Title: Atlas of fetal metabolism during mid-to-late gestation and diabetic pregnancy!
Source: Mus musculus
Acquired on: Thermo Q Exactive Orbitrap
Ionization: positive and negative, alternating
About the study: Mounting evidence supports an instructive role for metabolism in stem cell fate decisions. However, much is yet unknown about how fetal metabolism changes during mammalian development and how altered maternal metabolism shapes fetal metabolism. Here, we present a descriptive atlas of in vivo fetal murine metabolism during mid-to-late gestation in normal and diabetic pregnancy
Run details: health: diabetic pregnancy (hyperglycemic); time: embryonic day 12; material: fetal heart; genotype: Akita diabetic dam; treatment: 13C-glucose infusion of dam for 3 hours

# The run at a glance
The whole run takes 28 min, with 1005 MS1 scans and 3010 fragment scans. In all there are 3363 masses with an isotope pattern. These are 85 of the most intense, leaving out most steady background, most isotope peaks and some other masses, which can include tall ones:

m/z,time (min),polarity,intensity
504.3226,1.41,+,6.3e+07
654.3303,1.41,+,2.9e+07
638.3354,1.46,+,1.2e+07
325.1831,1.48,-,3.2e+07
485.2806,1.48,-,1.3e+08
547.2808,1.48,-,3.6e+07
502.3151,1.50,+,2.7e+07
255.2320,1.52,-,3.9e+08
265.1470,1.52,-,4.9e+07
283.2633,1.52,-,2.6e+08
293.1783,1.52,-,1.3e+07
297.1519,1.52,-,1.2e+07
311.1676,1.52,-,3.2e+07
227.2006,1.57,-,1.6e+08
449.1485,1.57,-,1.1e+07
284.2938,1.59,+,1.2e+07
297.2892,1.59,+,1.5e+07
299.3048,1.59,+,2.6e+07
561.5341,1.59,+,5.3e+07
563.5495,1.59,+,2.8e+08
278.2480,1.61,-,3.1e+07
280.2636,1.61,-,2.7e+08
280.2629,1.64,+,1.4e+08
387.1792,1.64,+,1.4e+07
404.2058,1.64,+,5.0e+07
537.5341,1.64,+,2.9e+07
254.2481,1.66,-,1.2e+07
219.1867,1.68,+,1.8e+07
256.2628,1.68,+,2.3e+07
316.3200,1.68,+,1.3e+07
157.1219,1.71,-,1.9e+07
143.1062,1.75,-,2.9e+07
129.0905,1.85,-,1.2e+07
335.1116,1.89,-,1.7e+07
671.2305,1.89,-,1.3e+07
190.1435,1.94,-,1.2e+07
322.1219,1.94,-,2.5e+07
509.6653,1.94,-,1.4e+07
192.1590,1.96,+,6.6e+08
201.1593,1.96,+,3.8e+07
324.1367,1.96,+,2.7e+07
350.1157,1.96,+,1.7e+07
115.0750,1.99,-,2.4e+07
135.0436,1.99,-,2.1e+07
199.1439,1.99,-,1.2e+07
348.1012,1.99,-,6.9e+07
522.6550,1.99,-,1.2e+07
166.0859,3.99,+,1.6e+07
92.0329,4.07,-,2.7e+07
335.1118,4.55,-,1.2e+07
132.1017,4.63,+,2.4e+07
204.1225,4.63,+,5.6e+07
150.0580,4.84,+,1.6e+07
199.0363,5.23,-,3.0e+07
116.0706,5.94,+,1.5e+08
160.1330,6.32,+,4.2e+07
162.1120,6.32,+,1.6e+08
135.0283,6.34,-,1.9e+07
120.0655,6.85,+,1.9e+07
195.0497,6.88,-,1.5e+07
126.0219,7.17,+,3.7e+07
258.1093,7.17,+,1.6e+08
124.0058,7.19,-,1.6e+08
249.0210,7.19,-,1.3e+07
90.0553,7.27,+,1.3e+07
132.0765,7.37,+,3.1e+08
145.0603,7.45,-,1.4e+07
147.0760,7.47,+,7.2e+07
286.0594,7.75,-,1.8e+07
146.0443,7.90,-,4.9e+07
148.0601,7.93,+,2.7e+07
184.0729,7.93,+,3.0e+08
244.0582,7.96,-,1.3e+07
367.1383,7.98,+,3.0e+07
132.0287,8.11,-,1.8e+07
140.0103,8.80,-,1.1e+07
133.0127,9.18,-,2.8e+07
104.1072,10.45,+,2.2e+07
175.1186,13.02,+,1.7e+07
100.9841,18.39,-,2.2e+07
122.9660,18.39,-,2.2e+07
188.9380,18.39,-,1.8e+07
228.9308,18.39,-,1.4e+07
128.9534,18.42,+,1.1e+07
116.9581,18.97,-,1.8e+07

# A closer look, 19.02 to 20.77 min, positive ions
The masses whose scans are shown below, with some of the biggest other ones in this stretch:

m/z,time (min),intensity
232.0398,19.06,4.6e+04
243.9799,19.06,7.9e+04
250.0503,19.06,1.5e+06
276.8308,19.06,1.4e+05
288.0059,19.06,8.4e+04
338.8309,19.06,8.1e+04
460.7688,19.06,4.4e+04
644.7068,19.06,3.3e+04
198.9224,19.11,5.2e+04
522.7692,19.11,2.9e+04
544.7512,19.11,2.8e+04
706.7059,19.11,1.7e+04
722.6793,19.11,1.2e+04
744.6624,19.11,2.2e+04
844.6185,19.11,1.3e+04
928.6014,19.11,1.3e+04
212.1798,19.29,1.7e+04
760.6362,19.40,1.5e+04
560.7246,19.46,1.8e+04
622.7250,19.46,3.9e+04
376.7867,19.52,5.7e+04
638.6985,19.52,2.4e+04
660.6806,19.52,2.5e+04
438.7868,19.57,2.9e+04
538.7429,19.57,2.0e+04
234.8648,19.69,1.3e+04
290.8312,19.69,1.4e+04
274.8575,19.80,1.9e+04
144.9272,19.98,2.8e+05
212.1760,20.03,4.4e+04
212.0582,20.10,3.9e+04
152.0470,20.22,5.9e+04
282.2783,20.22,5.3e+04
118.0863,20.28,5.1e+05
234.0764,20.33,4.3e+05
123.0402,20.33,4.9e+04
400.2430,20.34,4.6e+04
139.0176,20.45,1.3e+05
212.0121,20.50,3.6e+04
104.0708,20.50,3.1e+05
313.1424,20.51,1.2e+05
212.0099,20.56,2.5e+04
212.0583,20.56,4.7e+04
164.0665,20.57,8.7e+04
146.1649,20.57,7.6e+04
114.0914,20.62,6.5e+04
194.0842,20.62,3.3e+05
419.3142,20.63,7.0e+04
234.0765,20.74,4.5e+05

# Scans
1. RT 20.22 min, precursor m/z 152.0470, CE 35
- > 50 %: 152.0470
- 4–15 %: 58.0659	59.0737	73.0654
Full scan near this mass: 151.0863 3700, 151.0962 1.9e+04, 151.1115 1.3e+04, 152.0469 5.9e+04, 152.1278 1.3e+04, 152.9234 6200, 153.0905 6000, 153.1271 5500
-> Ion formula probably C6H11KNO+. Another ion of the same compound would help confirm this.
Peak formulas, by exact mass:
58.0659 C3H8N+ (C3H3KO lost)
73.0654 C4H9O+ (C2H2KN lost)
152.0470 C6H11KNO+ precursor

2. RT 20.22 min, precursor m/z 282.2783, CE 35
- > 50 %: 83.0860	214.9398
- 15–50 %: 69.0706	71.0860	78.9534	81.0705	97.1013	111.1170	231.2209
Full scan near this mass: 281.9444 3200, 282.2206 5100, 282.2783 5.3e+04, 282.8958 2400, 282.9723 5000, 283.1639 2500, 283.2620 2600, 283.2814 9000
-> The ion is C18H36NO+.
Peak formulas, by exact mass:
69.0706 C5H9+
71.0860 C5H11+
81.0705 C6H9+
83.0860 C6H11+
97.1013 C7H13+
111.1170 C8H15+

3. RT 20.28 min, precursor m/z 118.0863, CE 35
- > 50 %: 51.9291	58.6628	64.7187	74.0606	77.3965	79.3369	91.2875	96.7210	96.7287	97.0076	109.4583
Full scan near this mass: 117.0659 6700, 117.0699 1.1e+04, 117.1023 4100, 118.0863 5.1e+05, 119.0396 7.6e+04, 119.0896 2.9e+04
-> The ion is C5H12NO2+. Much of the strong signal is not assigned to this ion.

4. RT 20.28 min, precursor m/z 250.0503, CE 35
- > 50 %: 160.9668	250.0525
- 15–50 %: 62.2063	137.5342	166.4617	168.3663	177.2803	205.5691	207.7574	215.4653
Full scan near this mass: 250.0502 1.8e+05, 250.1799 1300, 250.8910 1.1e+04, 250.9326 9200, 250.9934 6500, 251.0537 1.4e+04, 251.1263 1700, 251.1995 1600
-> The ion is C7H17KNO4S+. Another ion of the same compound would help confirm this.

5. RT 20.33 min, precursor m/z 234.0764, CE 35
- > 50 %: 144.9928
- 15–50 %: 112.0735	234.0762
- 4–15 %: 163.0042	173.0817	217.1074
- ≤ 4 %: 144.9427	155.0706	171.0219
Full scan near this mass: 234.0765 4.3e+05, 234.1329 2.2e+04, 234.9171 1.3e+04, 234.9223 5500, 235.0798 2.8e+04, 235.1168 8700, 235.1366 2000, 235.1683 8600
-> [M+Na]+ of C7H17NO4S; best candidate, uncertain: C[N+](C)(CCO)CCCS(=O)(=O)[O-].
Peak formulas, by exact mass:
112.0735 C4H11NNaO+
144.9928 C3H6NaO3S+ (C4H11NO lost)
163.0042 C3H8NaO4S+ (C4H9N lost)
234.0762 C7H17NNaO4S+ precursor
Ranked candidates for C7H17NO4S [M+Na]+:
C[N+](C)(CCO)CCCS(=O)(=O)[O-] 0.59
none of these 0.41

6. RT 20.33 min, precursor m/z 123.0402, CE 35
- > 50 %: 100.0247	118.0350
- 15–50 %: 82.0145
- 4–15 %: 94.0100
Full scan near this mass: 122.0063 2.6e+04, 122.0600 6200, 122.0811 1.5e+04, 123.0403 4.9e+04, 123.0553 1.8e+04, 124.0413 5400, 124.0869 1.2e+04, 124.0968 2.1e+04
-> Probably not a sample metabolite as such: magnesium adduct ion, MgC4H7N2O+.

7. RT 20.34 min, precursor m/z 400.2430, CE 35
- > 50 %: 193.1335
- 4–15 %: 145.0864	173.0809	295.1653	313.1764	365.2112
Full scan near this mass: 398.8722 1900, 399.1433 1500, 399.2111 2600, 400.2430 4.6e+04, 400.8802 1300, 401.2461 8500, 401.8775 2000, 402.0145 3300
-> Formula candidates: C19H34N3O6+, score 0.87. The first would be C19H33N3O6 as [M+H]+. If C19H34N3O6+: assigned ions: 313.1764 C15H25N2O5+, 295.1653 C15H23N2O4+, 193.1335 C11H17N2O+, 173.0809 C8H13O4+, 145.0864 C7H13O3+. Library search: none.

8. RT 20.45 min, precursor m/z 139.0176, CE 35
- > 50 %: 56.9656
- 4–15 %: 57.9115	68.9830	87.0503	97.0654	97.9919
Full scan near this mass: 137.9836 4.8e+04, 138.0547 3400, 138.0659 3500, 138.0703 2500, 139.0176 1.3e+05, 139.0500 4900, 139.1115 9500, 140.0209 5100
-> Probably not a sample metabolite as such: calcium adduct ion, CaC4H7N2O+.

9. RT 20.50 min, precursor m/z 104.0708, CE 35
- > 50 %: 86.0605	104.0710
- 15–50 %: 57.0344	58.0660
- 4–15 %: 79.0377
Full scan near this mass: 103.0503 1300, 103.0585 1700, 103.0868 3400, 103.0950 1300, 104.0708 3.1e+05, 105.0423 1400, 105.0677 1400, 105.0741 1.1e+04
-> [M+H]+ of C4H9NO2; best candidate, uncertain: 3-aminoisobutanoic acid, CC(CN)C(=O)O.
Peak formulas, by exact mass:
57.0344 C3H5O+ (CH5NO lost)
58.0660 C3H8N+ (CH2O2 lost)
86.0605 C4H8NO+ (H2O lost)
104.0710 C4H10NO2+ precursor
Ranked candidates for C4H9NO2 [M+H]+:
3-aminoisobutanoic acid, CC(CN)C(=O)O 0.62
none of these 0.38

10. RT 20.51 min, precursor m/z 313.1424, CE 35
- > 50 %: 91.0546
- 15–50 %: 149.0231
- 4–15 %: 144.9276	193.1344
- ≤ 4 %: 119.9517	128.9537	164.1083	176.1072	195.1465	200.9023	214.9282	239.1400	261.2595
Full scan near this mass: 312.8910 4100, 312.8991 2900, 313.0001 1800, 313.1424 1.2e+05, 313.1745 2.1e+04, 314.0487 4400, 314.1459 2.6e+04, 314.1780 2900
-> Tentatively Benzyl butyl phthalate, CCCCOC(=O)c1ccccc1C(=O)OCc1ccccc1 or a related isomer (C19H20O4, [M+H]+). The call may need more than this one scan.
Peak formulas, by exact mass:
91.0546 C7H7+
149.0231 C8H5O3+

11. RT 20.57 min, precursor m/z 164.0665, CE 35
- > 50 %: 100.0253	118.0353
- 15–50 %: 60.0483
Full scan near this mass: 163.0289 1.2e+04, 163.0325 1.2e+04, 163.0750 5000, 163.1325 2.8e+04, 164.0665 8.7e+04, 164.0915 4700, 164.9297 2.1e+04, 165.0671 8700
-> Probably not a sample metabolite as such: magnesium adduct ion, MgC6H10N3O+. This scan alone may not settle the call.

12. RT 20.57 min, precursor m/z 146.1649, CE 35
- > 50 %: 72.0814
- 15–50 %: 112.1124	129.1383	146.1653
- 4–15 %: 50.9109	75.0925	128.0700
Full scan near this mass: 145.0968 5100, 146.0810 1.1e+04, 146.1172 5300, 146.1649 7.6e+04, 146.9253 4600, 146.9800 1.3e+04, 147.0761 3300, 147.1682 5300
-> Likely spermidine, NCCCCNCCCN or a close isomer (C7H19N3, [M+H]+).
Peak formulas, by exact mass:
72.0814 C4H10N+ (C3H10N2 lost)
75.0925 C3H11N2+ (C4H9N lost)
129.1383 C7H17N2+ (NH3 lost)
146.1653 C7H20N3+ precursor
Ranked candidates for C7H19N3 [M+H]+:
spermidine, NCCCCNCCCN 0.45
none of these 0.55

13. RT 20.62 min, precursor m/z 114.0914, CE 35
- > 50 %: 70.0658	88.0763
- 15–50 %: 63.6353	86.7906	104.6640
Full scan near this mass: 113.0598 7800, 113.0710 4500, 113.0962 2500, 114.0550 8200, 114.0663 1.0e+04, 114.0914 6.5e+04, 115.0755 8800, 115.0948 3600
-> C6H12NO+; most likely C6H11NO as [M+H]+. No structure assigned.
Peak formulas, by exact mass:
70.0658 C4H8N+ (C2H4O lost)
88.0763 C4H10NO+ (C2H2 lost)
Ranked candidates for C6H13NO2 [M+H-H2O]+:
4-(2-Hydroxyethyl)morpholine, OCCN1CCOCC1 0.16
none of these 0.84

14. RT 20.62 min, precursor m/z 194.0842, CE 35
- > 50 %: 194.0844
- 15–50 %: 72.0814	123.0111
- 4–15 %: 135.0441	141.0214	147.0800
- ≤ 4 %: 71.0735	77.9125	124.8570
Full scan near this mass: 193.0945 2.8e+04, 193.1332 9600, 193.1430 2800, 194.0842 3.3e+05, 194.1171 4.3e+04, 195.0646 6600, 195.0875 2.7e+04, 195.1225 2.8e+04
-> Ion formula probably C7H16NO3S+.
Peak formulas, by exact mass:
72.0814 C4H10N+
123.0111 C3H7O3S+ (C4H9N lost)
194.0844 C7H16NO3S+ precursor

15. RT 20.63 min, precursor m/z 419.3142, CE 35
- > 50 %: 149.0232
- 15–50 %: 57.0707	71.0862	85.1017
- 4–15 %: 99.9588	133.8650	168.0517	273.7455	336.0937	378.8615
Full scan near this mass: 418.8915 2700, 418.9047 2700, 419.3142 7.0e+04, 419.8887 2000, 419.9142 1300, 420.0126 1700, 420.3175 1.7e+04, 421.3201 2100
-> C26H43O4+; most likely C26H42O4 as [M+H]+. No structure assigned. Class: Benzene and substituted derivatives.
Peak formulas, by exact mass:
57.0707 C4H9+
71.0862 C5H11+
85.1017 C6H13+
149.0232 C8H5O3+

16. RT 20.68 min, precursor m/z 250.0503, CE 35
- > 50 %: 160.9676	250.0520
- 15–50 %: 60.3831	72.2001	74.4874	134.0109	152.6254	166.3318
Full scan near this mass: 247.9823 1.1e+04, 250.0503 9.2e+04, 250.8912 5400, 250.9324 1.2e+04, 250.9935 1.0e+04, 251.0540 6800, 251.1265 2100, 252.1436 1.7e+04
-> The ion is C7H17KNO4S+. Another ion of the same compound would help confirm this. Much of the strong signal is not assigned to this ion.

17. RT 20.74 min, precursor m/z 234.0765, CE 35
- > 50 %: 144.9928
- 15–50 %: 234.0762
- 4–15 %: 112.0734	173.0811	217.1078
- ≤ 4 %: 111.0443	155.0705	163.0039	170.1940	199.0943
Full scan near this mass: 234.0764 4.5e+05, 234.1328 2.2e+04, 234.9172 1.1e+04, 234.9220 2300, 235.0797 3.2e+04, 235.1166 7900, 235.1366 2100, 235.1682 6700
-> [M+Na]+ of C7H17NO4S; best candidate, uncertain: C[N+](C)(CCO)CCCS(=O)(=O)[O-].
Peak formulas, by exact mass:
112.0734 C4H11NNaO+
144.9928 C3H6NaO3S+ (C4H11NO lost)
234.0762 C7H17NNaO4S+ precursor
Ranked candidates for C7H17NO4S [M+Na]+:
C[N+](C)(CCO)CCCS(=O)(=O)[O-] 0.59
none of these 0.41

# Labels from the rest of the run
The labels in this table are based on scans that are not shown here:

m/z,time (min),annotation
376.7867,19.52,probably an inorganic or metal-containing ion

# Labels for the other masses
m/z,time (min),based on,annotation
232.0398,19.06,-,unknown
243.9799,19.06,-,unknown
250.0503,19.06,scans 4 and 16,probably C7H17KNO4S+
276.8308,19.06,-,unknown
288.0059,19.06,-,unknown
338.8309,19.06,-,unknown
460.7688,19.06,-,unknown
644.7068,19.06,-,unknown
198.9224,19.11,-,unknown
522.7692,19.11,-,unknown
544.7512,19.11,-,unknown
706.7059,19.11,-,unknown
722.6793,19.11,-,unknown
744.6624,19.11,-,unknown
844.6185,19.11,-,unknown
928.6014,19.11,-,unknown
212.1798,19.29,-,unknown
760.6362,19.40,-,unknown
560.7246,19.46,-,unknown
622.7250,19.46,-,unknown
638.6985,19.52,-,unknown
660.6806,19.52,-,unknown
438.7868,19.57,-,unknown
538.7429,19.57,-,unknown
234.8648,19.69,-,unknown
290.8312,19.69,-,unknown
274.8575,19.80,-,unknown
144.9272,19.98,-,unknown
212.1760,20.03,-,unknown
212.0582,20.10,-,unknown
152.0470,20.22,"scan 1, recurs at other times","tentatively C6H11KNO+ (perhaps background, or a peak's tail)"
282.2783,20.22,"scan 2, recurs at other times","C18H36NO+ (perhaps background, or a peak's tail)"
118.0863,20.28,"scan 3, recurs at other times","probably C5H12NO2+ (the spectrum may be mixed) (perhaps background, or a peak's tail)"
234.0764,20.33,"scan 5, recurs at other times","tentatively C[N+](C)(CCO)CCCS(=O)(=O)[O-], C7H17NO4S [M+Na]+, usually a lab contaminant (perhaps background, or a peak's tail)"
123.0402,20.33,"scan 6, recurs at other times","probably a magnesium adduct ion (perhaps background, or a peak's tail)"
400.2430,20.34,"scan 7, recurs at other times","unknown (perhaps background, or a peak's tail)"
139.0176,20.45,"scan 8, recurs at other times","probably a calcium adduct ion (perhaps background, or a peak's tail)"
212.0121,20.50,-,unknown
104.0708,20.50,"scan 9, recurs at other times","tentatively 3-aminoisobutanoic acid, C4H9NO2 [M+H]+ (perhaps background, or a peak's tail)"
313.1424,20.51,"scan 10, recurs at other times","tentatively Benzyl butyl phthalate or an isomer, C19H20O4 [M+H]+, usually a lab contaminant (perhaps background, or a peak's tail)"
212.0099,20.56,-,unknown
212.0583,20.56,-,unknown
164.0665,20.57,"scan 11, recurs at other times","probably a magnesium adduct ion (perhaps background, or a peak's tail)"
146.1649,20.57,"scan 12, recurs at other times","likely spermidine or an isomer, C7H19N3 [M+H]+ (perhaps background, or a peak's tail)"
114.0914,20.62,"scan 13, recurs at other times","probably C6H11NO [M+H]+ (perhaps background, or a peak's tail)"
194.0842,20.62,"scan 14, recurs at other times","tentatively C7H16NO3S+ (perhaps background, or a peak's tail)"
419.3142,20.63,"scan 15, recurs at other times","probably C26H42O4 [M+H]+ (perhaps background, or a peak's tail)"
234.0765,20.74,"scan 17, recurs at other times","tentatively C[N+](C)(CCO)CCCS(=O)(=O)[O-], C7H17NO4S [M+Na]+, usually a lab contaminant (perhaps background, or a peak's tail)"